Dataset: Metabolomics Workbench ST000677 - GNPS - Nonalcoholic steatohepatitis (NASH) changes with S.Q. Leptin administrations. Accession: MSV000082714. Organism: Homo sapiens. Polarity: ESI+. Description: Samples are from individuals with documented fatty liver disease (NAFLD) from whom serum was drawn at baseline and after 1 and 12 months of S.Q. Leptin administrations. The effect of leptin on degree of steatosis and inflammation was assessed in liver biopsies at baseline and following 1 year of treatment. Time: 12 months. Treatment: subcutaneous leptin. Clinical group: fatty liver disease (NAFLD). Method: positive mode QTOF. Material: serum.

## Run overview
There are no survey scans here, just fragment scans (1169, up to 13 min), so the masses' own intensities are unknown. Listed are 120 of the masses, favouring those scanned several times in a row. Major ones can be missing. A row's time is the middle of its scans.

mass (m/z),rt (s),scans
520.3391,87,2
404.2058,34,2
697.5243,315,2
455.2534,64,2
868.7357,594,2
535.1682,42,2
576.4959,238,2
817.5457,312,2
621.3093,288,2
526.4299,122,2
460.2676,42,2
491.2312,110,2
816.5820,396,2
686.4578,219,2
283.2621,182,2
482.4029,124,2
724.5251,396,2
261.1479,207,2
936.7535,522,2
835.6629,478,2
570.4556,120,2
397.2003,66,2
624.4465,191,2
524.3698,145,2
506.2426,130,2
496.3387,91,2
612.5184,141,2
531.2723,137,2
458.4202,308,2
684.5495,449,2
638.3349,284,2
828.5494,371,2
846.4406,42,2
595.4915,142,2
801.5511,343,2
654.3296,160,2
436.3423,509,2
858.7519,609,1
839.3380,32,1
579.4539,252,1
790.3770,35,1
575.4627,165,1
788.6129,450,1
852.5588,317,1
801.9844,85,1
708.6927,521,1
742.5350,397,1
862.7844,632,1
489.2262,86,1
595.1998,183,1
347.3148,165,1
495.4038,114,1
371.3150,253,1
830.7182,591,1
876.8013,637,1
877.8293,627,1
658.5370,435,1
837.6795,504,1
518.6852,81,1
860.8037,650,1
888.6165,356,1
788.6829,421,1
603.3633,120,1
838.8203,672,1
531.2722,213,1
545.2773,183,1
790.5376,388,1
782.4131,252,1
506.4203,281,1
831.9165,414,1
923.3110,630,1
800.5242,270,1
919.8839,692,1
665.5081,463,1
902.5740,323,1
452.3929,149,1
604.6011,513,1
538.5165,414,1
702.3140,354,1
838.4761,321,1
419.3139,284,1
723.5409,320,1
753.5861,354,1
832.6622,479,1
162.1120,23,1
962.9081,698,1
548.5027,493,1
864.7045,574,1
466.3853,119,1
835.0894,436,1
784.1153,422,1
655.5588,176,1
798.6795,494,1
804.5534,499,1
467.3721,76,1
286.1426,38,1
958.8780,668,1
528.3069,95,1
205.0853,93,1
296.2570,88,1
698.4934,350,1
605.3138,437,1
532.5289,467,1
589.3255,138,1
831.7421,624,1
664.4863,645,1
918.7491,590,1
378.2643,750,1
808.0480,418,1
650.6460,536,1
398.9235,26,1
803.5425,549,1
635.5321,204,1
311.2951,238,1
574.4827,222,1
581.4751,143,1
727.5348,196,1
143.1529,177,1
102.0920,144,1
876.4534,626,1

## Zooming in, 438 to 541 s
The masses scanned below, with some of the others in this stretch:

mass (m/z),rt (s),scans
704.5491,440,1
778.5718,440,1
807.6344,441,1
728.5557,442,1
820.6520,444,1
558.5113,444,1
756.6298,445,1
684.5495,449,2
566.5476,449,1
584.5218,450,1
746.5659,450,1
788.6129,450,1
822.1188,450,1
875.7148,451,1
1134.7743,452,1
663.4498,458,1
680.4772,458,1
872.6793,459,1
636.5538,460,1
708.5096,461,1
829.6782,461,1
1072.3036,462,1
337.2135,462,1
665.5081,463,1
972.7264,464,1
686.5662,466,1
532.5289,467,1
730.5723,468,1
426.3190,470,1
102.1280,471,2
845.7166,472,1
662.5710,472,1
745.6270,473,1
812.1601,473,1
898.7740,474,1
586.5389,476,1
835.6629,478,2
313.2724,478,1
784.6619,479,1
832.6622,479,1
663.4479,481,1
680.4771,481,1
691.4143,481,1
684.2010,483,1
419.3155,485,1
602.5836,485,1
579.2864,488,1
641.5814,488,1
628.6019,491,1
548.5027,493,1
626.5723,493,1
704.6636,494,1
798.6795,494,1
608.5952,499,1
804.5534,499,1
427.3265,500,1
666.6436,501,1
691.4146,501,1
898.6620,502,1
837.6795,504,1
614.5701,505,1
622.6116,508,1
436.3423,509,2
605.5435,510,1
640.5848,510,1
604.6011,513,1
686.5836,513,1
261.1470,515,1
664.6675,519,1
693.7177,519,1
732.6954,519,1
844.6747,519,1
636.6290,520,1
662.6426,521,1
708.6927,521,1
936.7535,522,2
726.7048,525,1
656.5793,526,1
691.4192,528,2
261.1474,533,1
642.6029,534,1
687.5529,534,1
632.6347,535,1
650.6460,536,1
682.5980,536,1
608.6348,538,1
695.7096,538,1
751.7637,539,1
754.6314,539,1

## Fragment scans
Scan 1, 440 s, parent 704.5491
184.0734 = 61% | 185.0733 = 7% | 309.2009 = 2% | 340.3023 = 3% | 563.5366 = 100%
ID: Ion formula probably C39H77NO7P+. The selected precursor is its M+2 isotope peak. Estimated probability 0.70.

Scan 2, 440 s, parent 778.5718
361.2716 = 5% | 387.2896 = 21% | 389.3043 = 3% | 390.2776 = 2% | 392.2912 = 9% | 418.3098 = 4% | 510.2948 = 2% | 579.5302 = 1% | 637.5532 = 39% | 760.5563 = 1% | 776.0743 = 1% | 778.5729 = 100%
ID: A weak lead: PE O-40:6, C45H80NO7P, [M+H]+. Estimated probability 0.55.
Assigned peaks:
778.5729 C45H81NO7P+ precursor
637.5532 C43H73O3+ (C2H8NO4P lost)
510.2948 C27H45NO6P+
392.2912 C20H43NO4P+
389.3043 C25H41O3+
387.2896 C25H39O3+
361.2716 C23H37O3+

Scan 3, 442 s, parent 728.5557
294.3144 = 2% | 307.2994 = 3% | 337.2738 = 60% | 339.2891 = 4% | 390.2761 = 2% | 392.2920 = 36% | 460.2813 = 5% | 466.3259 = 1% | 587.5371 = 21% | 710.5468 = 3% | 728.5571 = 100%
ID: A weak lead: PE O-36:3, C41H78NO7P, [M+H]+. Estimated probability 0.52.
Assigned peaks:
728.5571 C41H79NO7P+ precursor
710.5468 C41H77NO6P+ (H2O lost)
587.5371 C39H71O3+ (C2H8NO4P lost)
460.2813 C23H43NO6P+
339.2891 C21H39O3+
337.2738 C21H37O3+
307.2994 C21H39O+

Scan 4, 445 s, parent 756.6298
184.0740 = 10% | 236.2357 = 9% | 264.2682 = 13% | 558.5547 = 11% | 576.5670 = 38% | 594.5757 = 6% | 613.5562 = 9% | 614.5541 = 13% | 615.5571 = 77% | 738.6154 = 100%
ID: Composition C44H86NO8+; not identified further. Estimated probability 1.00. Class: Sphingolipids.
Assigned peaks:
615.5571 C37H75O6+ (C7H11NO2 lost)
613.5562 C41H73O3+
576.5670 C38H74NO2+ (C6H12O6 lost)
264.2682 C18H34N+
236.2357 C16H30N+

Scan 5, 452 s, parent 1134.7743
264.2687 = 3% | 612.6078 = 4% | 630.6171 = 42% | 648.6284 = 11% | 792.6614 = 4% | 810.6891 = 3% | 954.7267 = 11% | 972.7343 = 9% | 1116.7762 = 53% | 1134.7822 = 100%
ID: Ion C60H112NO18+, likely [M+H]+ of C60H111NO18; structure open. Estimated probability 0.98. Class: Sphingolipids.
Assigned peaks:
1134.7822 C60H112NO18+ precursor
1116.7762 C60H110NO17+ (H2O lost)
972.7343 C54H102NO13+ (C6H10O5 lost)
954.7267 C54H100NO12+ (C6H12O6 lost)
648.6284 C42H82NO3+
630.6171 C42H80NO2+
264.2687 C18H34N+
Ranked candidates for C60H111NO18 [M+H]+:
CCCCCCCCCC=CCCC=CC(O)C(COC1OC(CO)C(OC2OC(CO)C(OC3OC(CO)C(O)C(O)C3O)C(O)C2O)C(O)C1O)NC(=O)CCCCCCCCCCCCCCCCCCCCCCC, p=13%
CCCCCCCCCCCCCCCCCCCCCCCCCCCCCC=CCCC=CC(O)C(COC1OC(CO)C(OC2OC(CO)C(OC3OC(CO)C(O)C(O)C3O)C(O)C2O)C(O)C1O)NC(=O)CCC, p=9%
CCCC=CCCC=CC(O)C(COC1OC(CO)C(OC2OC(CO)C(OC3OC(CO)C(O)C(O)C3O)C(O)C2O)C(O)C1O)NC(=O)CCCCCCCCCCCCCCCCCCCCCCCCCCCCC, p=5%
iGb3Cer d18:1/24:1, CCCCCCCCC=CCCCCCCCCCCCCCC(=O)NC(COC1OC(CO)C(OC2OC(CO)C(O)C(OC3OC(CO)C(O)C(O)C3O)C2O)C(O)C1O)C(O)C=CCCCCCCCCCCCCC, p=4%
CCCCCCCCCCCCCCCCCCCCCCCCCCCCC=CCCC=CC(O)C(COC1OC(CO)C(OC2OC(CO)C(OC3OC(CO)C(O)C(O)C3O)C(O)C2O)C(O)C1O)NC(=O)CCCC, p=4%
none of these, p=65%

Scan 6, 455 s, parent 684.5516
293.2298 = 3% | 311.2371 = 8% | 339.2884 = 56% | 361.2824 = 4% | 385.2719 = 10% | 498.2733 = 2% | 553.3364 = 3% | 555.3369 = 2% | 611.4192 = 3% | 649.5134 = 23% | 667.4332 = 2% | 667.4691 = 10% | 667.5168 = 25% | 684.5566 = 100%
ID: Ion formula probably C43H74NO5+. This scan alone may not settle the call. Estimated probability 0.73.
Assigned peaks:
684.5566 C43H74NO5+ precursor
385.2719 C25H37O3+
339.2884 C21H39O3+
311.2371 C22H31O+
293.2298 C15H33O5+

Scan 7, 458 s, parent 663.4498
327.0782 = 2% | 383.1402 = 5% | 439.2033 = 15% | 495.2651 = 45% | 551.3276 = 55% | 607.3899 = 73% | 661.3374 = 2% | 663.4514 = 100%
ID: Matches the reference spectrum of Tris(2,4-di-tert-butylphenyl)phosphate. Formula C42H63O4P, ion [M+H]+, structure CC(C)(C)c1ccc(OP(=O)(Oc2ccc(C(C)(C)C)cc2C(C)(C)C)Oc2ccc(C(C)(C)C)cc2C(C)(C)C)c(C(C)(C)C)c1. Compound class: Organic acids and derivatives / Organic phosphoric acids and derivatives.
Assigned peaks:
663.4514 C42H64O4P+ precursor
607.3899 C38H56O4P+ (C4H8 lost)
551.3276 C34H48O4P+ (C8H16 lost)
495.2651 C30H40O4P+ (C12H24 lost)
439.2033 C26H32O4P+
383.1402 C22H24O4P+

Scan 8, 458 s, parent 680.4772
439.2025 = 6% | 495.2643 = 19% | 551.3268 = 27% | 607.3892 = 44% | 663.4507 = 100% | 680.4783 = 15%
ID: Elutes with scan 7, and the two masses fit one molecule, C42H63O4P, as [M+H]+ there and [M+NH4]+ here. [M+NH4]+ of C42H63O4P, probably Tris(2,4-di-tert-butylphenyl)phosphate, CC(C)(C)c1ccc(OP(=O)(Oc2ccc(C(C)(C)C)cc2C(C)(C)C)Oc2ccc(C(C)(C)C)cc2C(C)(C)C)c(C(C)(C)C)c1. Estimated probability 0.73. Class: Organic phosphoric acids and derivatives.
Assigned peaks:
680.4783 C42H67NO4P+ precursor
663.4507 C42H64O4P+ (NH3 lost)
607.3892 C38H56O4P+ (C4H11N lost)
551.3268 C34H48O4P+ (C8H19N lost)
495.2643 C30H40O4P+ (C12H27N lost)
439.2025 C26H32O4P+
Ranked candidates for C42H63O4P [M+NH4]+:
Tris(2,4-di-tert-butylphenyl)phosphate, CC(C)(C)c1ccc(OP(=O)(Oc2ccc(C(C)(C)C)cc2C(C)(C)C)Oc2ccc(C(C)(C)C)cc2C(C)(C)C)c(C(C)(C)C)c1, p=73%
tris(3,5-ditert-butylphenyl) phosphate, CC(C)(C)c1cc(OP(=O)(Oc2cc(C(C)(C)C)cc(C(C)(C)C)c2)Oc2cc(C(C)(C)C)cc(C(C)(C)C)c2)cc(C(C)(C)C)c1, p=4%
none of these, p=23%

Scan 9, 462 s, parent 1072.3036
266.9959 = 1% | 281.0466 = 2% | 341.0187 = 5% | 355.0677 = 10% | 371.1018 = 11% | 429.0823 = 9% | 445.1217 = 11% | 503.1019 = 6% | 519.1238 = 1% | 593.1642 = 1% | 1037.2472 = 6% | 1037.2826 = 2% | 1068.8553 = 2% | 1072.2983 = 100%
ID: Reads as siloxane background ion. Estimated probability 0.95.

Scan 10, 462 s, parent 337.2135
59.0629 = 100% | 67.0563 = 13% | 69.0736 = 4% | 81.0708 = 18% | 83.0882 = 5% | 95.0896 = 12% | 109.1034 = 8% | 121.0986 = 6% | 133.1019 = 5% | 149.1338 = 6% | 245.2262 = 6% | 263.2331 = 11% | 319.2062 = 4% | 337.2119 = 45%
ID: Fragments with one fitting formula: 133.1019 C10H13+, 81.0708 C6H9+. No formula scored well. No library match.

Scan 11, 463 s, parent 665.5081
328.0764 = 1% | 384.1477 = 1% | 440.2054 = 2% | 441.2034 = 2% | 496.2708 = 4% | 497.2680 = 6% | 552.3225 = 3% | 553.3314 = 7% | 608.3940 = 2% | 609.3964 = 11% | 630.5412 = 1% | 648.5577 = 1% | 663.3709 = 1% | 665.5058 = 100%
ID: Composition C41H70NaO5+; not identified further. This ion alone may not settle the call.

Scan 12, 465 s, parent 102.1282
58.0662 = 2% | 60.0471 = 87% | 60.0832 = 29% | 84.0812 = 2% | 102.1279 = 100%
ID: Ion formula probably C6H16N+.

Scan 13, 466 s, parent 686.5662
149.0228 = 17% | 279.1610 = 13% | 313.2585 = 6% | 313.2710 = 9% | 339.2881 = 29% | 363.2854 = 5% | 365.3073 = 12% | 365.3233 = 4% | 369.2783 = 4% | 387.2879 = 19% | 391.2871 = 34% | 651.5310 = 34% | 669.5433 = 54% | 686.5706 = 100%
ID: Ion formula probably C43H76NO5+. Estimated probability 0.83. Class: Glycerolipids.
Assigned peaks:
686.5706 C43H76NO5+ precursor
669.5433 C43H73O5+ (NH3 lost)
651.5310 C43H71O4+ (H2O + NH3 lost)
387.2879 C25H39O3+
369.2783 C25H37O2+
365.3073 C26H39N+•
339.2881 C21H39O3+
313.2710 C19H37O3+
279.1610 C19H21NO+•
149.0228 C8H5O3+

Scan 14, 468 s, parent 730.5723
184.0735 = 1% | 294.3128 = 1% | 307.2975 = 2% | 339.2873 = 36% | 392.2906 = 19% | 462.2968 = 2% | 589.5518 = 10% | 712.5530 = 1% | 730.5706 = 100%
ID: A weak lead: PE O-36:2, C41H80NO7P, [M+H]+. Estimated probability 0.55.
Assigned peaks:
730.5706 C41H81NO7P+ precursor
589.5518 C39H73O3+ (C2H8NO4P lost)
462.2968 C23H45NO6P+
392.2906 C20H43NO4P+
339.2873 C21H39O3+
307.2975 C21H39O+

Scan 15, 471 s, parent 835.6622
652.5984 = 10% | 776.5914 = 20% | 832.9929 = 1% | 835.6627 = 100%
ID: Probably SM 42:2;O2, C47H93N2O6P, as [M+Na]+. Estimated probability 0.82.
Assigned peaks:
835.6627 C47H93N2NaO6P+ precursor
776.5914 C44H84NNaO6P+ (C3H9N lost)

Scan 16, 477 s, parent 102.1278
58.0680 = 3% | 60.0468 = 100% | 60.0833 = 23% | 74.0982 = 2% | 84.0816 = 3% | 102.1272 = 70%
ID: Ion formula probably C6H16N+.

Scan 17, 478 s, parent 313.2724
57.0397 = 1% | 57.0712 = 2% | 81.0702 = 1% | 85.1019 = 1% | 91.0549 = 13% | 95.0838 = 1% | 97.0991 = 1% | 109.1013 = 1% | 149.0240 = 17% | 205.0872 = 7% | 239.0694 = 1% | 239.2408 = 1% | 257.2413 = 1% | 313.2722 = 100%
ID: Composition C19H37O3+; not identified further. May be an in-source fragment.

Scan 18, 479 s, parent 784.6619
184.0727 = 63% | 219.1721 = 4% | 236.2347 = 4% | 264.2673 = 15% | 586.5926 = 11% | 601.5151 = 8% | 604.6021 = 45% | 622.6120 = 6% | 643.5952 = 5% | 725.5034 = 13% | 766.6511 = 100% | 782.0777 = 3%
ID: Losses from the precursor: H2O to 766.6511, C6H12O6 to 604.6021. No formula scored well. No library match.

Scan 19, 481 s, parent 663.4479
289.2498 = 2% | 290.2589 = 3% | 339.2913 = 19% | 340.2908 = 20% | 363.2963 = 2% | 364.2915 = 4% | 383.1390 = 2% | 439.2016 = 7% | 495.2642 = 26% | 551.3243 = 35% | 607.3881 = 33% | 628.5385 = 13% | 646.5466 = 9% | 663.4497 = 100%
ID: Tentatively Tris(2,4-di-tert-butylphenyl)phosphate, CC(C)(C)c1ccc(OP(=O)(Oc2ccc(C(C)(C)C)cc2C(C)(C)C)Oc2ccc(C(C)(C)C)cc2C(C)(C)C)c(C(C)(C)C)c1 (C42H63O4P, [M+H]+). Estimated probability 0.63. Class: Organic phosphoric acids and derivatives.
Assigned peaks:
663.4497 C42H64O4P+ precursor
607.3881 C38H56O4P+ (C4H8 lost)
551.3243 C34H48O4P+ (C8H16 lost)
495.2642 C30H40O4P+ (C12H24 lost)
439.2016 C26H32O4P+
383.1390 C22H24O4P+
Ranked candidates for C42H63O4P [M+H]+:
Tris(2,4-di-tert-butylphenyl)phosphate, CC(C)(C)c1ccc(OP(=O)(Oc2ccc(C(C)(C)C)cc2C(C)(C)C)Oc2ccc(C(C)(C)C)cc2C(C)(C)C)c(C(C)(C)C)c1, p=63%
none of these, p=37%

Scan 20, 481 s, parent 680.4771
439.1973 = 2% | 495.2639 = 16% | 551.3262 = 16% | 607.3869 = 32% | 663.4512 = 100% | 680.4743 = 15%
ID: Elutes with scan 19, and the two masses fit one molecule, C42H63O4P, as [M+H]+ there and [M+NH4]+ here. [M+NH4]+ of C42H63O4P, probably Tris(2,4-di-tert-butylphenyl)phosphate, CC(C)(C)c1ccc(OP(=O)(Oc2ccc(C(C)(C)C)cc2C(C)(C)C)Oc2ccc(C(C)(C)C)cc2C(C)(C)C)c(C(C)(C)C)c1. Estimated probability 0.73. Class: Organic phosphoric acids and derivatives.
Assigned peaks:
680.4743 C42H67NO4P+ precursor
663.4512 C42H64O4P+ (NH3 lost)
607.3869 C38H56O4P+ (C4H11N lost)
551.3262 C34H48O4P+ (C8H19N lost)
495.2639 C30H40O4P+ (C12H27N lost)
Ranked candidates for C42H63O4P [M+NH4]+:
Tris(2,4-di-tert-butylphenyl)phosphate, CC(C)(C)c1ccc(OP(=O)(Oc2ccc(C(C)(C)C)cc2C(C)(C)C)Oc2ccc(C(C)(C)C)cc2C(C)(C)C)c(C(C)(C)C)c1, p=73%
tris(3,5-ditert-butylphenyl) phosphate, CC(C)(C)c1cc(OP(=O)(Oc2cc(C(C)(C)C)cc(C(C)(C)C)c2)Oc2cc(C(C)(C)C)cc(C(C)(C)C)c2)cc(C(C)(C)C)c1, p=4%
none of these, p=23%

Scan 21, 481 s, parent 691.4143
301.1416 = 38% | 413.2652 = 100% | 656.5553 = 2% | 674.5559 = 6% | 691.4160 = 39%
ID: Ion formula probably C40H60NaO8+. Estimated probability 0.65.

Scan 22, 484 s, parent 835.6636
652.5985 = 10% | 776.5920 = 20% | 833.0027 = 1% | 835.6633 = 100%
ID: Probably SM 42:2;O2, C47H93N2O6P, as [M+Na]+. Estimated probability 0.82.
Assigned peaks:
835.6633 C47H93N2NaO6P+ precursor
776.5920 C44H84NNaO6P+ (C3H9N lost)

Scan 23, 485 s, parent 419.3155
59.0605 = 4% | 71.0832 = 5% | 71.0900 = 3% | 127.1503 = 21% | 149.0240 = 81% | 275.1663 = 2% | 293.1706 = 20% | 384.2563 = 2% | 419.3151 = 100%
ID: Ion formula probably C26H43O4+. This ion alone may not settle the call. Estimated probability 0.68.
Assigned peaks:
419.3151 C26H43O4+ precursor
149.0240 C8H5O3+

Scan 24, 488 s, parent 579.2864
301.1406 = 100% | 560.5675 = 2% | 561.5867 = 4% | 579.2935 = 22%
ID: Ion formula probably C32H44NaO8+. Estimated probability 0.76.
Assigned peaks:
579.2935 C32H44NaO8+ precursor
301.1406 C16H22NaO4+

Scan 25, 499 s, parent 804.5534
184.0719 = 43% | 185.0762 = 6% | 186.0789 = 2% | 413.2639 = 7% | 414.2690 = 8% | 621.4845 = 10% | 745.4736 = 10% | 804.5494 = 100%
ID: Probably PC 38:7, C46H78NO8P, as [M+H]+. Estimated probability 0.90.
Assigned peaks:
804.5494 C46H79NO8P+ precursor
413.2639 C19H42O7P+
184.0719 C5H15NO4P+

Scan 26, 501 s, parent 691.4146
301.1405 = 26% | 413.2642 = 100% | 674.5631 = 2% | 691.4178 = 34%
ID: Ion C40H60NaO8+, likely [M+Na]+ of C40H60O8; structure open. Estimated probability 0.75.
Assigned peaks:
691.4178 C40H60NaO8+ precursor
413.2642 C24H38NaO4+
301.1405 C16H22NaO4+

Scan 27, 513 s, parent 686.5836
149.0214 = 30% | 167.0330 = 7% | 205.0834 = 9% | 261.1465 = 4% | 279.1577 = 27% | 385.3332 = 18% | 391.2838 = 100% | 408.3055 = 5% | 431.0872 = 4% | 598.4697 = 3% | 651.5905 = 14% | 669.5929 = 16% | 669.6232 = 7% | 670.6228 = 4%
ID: Probably Cer 42:2;O2, C42H81NO3, as [M+K]+. This ion alone may not settle the call. Estimated probability 0.88.

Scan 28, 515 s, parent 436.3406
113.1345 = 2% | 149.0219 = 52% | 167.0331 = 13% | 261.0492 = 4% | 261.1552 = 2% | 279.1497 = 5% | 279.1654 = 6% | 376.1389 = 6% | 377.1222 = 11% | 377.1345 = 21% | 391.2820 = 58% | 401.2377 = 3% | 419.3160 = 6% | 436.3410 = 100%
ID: Composition C26H46NO4+; not identified further. This scan alone may not settle the call.

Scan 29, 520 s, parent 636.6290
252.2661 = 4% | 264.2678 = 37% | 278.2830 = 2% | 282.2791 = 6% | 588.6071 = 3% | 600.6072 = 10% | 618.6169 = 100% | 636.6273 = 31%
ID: Lipid: Cer 18:1;O2/23:0 (C41H81NO3, [M+H]+).
Assigned peaks:
636.6273 C41H82NO3+ precursor
618.6169 C41H80NO2+ (H2O lost)
600.6072 C41H78NO+ (2 H2O lost)
282.2791 C18H36NO+
264.2678 C18H34N+

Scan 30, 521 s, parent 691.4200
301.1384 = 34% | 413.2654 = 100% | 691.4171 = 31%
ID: Ion formula probably C40H60NaO8+. This scan alone may not settle the call. Estimated probability 0.75.

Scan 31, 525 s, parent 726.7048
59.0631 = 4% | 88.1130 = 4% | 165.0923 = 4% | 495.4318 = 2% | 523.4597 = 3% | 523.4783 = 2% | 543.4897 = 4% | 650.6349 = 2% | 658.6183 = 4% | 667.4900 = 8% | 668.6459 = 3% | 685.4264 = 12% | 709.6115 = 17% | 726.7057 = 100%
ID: Ion formula probably C49H92NO2+. This scan alone may not settle the call.

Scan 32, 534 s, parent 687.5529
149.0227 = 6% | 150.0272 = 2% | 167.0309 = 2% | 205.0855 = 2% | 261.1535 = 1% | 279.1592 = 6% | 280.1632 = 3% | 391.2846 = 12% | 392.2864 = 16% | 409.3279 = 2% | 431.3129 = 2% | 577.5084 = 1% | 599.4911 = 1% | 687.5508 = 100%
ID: Ion formula probably C41H76NaO6+.
Assigned peaks:
687.5508 C41H76NaO6+ precursor
431.3129 C25H44NaO4+
391.2846 C24H39O4+
279.1592 C16H23O4+
205.0855 C12H13O3+
167.0309 C6H8NaO4+
149.0227 C8H5O3+

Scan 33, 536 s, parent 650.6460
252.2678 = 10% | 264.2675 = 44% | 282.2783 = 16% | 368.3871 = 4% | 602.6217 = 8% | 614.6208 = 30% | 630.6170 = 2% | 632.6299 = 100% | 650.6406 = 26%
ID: Level 3: Cer 18:1;O2/24:0 | C42H83NO3 | [M+H]+.
Assigned peaks:
650.6406 C42H84NO3+ precursor
632.6299 C42H82NO2+ (H2O lost)
614.6208 C42H80NO+ (2 H2O lost)
602.6217 C41H80NO+ (CH4O2 lost)
368.3871 C24H50NO+
282.2783 C18H36NO+
264.2675 C18H34N+
252.2678 C17H34N+

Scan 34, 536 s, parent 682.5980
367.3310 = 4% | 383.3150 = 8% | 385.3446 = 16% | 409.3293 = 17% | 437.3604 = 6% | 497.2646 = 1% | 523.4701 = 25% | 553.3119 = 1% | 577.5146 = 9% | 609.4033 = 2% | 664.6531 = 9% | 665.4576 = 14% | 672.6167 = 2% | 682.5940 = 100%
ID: triacylglycerol; TG 38:1; C41H76O6; [M+NH4]+.
Assigned peaks:
682.5940 C41H80NO6+ precursor
577.5146 C37H69O4+ (C4H11NO2 lost)
523.4701 C33H63O4+ (C8H17NO2 lost)
437.3604 C27H49O4+
409.3293 C25H45O4+
383.3150 C23H43O4+

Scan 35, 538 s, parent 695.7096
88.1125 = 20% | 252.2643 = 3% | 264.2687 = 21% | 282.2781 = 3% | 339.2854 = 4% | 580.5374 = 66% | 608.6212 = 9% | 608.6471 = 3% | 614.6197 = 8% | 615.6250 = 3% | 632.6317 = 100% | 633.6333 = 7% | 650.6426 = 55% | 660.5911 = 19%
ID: Reads as inorganic or metal-containing ion. Estimated probability 0.80.

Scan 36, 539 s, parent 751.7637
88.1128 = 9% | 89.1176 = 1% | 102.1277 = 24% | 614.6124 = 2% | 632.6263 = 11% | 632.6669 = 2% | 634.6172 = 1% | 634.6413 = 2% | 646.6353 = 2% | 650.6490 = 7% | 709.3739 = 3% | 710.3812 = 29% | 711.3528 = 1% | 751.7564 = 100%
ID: Fragments with one fitting formula: 102.1277 C6H16N+, 88.1128 C5H14N+. No formula scored well. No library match.

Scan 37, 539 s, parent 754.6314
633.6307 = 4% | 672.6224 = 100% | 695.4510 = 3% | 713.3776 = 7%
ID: Ranked ion formulas (unconfirmed): C48H84NO5+ 0.18. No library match.

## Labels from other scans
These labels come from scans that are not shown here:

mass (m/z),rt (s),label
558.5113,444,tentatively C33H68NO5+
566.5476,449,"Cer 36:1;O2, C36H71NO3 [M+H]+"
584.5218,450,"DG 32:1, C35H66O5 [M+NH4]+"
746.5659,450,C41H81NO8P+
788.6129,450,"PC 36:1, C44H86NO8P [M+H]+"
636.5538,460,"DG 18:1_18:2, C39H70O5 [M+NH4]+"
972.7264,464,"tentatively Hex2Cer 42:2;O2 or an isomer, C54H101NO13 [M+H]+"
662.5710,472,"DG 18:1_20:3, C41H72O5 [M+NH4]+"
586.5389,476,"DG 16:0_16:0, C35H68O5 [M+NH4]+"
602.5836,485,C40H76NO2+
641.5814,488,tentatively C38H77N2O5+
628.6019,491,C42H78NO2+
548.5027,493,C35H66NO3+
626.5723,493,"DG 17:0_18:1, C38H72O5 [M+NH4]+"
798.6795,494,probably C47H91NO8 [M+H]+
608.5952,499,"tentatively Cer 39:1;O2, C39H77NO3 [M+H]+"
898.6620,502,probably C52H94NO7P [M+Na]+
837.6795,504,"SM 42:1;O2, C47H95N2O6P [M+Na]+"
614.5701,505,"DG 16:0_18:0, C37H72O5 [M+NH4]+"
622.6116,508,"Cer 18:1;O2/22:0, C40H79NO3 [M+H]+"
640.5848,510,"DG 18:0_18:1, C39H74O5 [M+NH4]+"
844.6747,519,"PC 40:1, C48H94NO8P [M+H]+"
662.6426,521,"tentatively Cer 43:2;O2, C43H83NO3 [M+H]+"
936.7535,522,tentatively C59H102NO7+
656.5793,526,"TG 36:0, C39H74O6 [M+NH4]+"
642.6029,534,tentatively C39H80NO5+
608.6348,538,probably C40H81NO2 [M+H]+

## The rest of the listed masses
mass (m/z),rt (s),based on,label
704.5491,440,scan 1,perhaps an isotope peak of C39H77NO7P+
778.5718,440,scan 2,"tentatively PE O-40:6, C45H80NO7P [M+H]+"
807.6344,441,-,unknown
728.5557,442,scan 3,"tentatively PE O-36:3, C41H78NO7P [M+H]+"
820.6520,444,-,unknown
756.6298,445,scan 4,C44H86NO8+
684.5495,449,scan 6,tentatively C43H74NO5+
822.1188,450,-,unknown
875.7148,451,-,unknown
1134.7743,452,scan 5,probably C60H111NO18 [M+H]+
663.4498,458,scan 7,"putatively Tris(2,4-di-tert-butylphenyl)phosphate, C42H63O4P [M+H]+, usually a lab contaminant"
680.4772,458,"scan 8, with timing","probably [M+NH4]+ of the molecule that gives 663.4498 (putatively Tris(2,4-di-tert-butylphenyl)phosphate), usually a lab contaminant"
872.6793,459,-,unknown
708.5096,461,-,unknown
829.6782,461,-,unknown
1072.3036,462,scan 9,probably a siloxane background ion
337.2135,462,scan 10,unknown
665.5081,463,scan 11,probably C41H70NaO5+
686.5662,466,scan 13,tentatively C43H76NO5+
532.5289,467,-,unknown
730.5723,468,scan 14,"tentatively PE O-36:2, C41H80NO7P [M+H]+"
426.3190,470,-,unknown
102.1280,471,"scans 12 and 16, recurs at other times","tentatively C6H16N+ (perhaps background, or a peak's tail)"
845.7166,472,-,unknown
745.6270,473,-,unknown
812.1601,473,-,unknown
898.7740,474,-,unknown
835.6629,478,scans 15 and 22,"likely SM 42:2;O2, C47H93N2O6P [M+Na]+"
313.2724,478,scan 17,probably C19H37O3+
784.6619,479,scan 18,unknown
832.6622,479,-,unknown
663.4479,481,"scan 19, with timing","probably [M+H]+ of the molecule that gives 680.4771 (likely Tris(2,4-di-tert-butylphenyl)phosphate), usually a lab contaminant"
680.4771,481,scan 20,"likely Tris(2,4-di-tert-butylphenyl)phosphate, C42H63O4P [M+NH4]+, usually a lab contaminant"
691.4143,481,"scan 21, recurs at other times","tentatively C40H60NaO8+ (perhaps background, or a peak's tail)"
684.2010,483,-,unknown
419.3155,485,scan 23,tentatively C26H43O4+
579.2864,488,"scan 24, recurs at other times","tentatively C32H44NaO8+ (perhaps background, or a peak's tail)"
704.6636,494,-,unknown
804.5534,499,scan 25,"likely PC 38:7, C46H78NO8P [M+H]+"
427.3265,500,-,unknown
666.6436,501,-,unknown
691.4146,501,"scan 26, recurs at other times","probably C40H60O8 [M+Na]+ (perhaps background, or a peak's tail)"
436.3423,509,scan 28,probably C26H46NO4+
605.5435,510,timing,probably [M+H-H2O]+ of the molecule that gives 640.5848 (DG 18:0_18:1)
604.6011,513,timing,probably [M+H-H2O]+ of the molecule that gives 622.6116 (Cer 18:1;O2/22:0)
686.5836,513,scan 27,"likely Cer 42:2;O2, C42H81NO3 [M+K]+"
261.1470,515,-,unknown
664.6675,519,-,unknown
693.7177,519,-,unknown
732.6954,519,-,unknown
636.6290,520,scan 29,"Cer 18:1;O2/23:0, C41H81NO3 [M+H]+"
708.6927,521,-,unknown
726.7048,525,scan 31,tentatively C49H92NO2+
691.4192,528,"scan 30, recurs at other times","tentatively C40H60NaO8+ (perhaps background, or a peak's tail)"
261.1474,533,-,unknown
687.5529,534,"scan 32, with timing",probably [M+Na]+ of the molecule that gives 682.5980 (TG 38:1)
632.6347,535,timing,probably [M+H-H2O]+ of the molecule that gives 650.6460 (Cer 18:1;O2/24:0)
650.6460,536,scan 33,"Cer 18:1;O2/24:0, C42H83NO3 [M+H]+"
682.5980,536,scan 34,"TG 38:1, C41H76O6 [M+NH4]+"
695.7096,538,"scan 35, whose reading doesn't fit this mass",unknown
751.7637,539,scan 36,unknown
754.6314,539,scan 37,unknown

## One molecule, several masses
- At 458 s, 2 masses probably come from one molecule, putatively Tris(2,4-di-tert-butylphenyl)phosphate (C42H63O4P), usually a lab contaminant: 663.4498 [M+H]+ and 680.4772 [M+NH4]+.
- At 481 s, 2 masses probably come from one molecule, likely Tris(2,4-di-tert-butylphenyl)phosphate (C42H63O4P), usually a lab contaminant: 680.4771 [M+NH4]+ and 663.4479 [M+H]+.
- At 508 s, 2 masses probably come from one molecule, Cer 18:1;O2/22:0 (C40H79NO3): 622.6116 [M+H]+ and 604.6011 [M+H-H2O]+.
- At 510 s, 2 masses probably come from one molecule, DG 18:0_18:1 (C39H74O5): 640.5848 [M+NH4]+ and 605.5435 [M+H-H2O]+.
- At 536 s, 2 masses probably come from one molecule, Cer 18:1;O2/24:0 (C42H83NO3): 650.6460 [M+H]+ and 632.6347 [M+H-H2O]+.
- At 536 s, 2 masses probably come from one molecule, TG 38:1 (C41H76O6): 682.5980 [M+NH4]+ and 687.5529 [M+Na]+.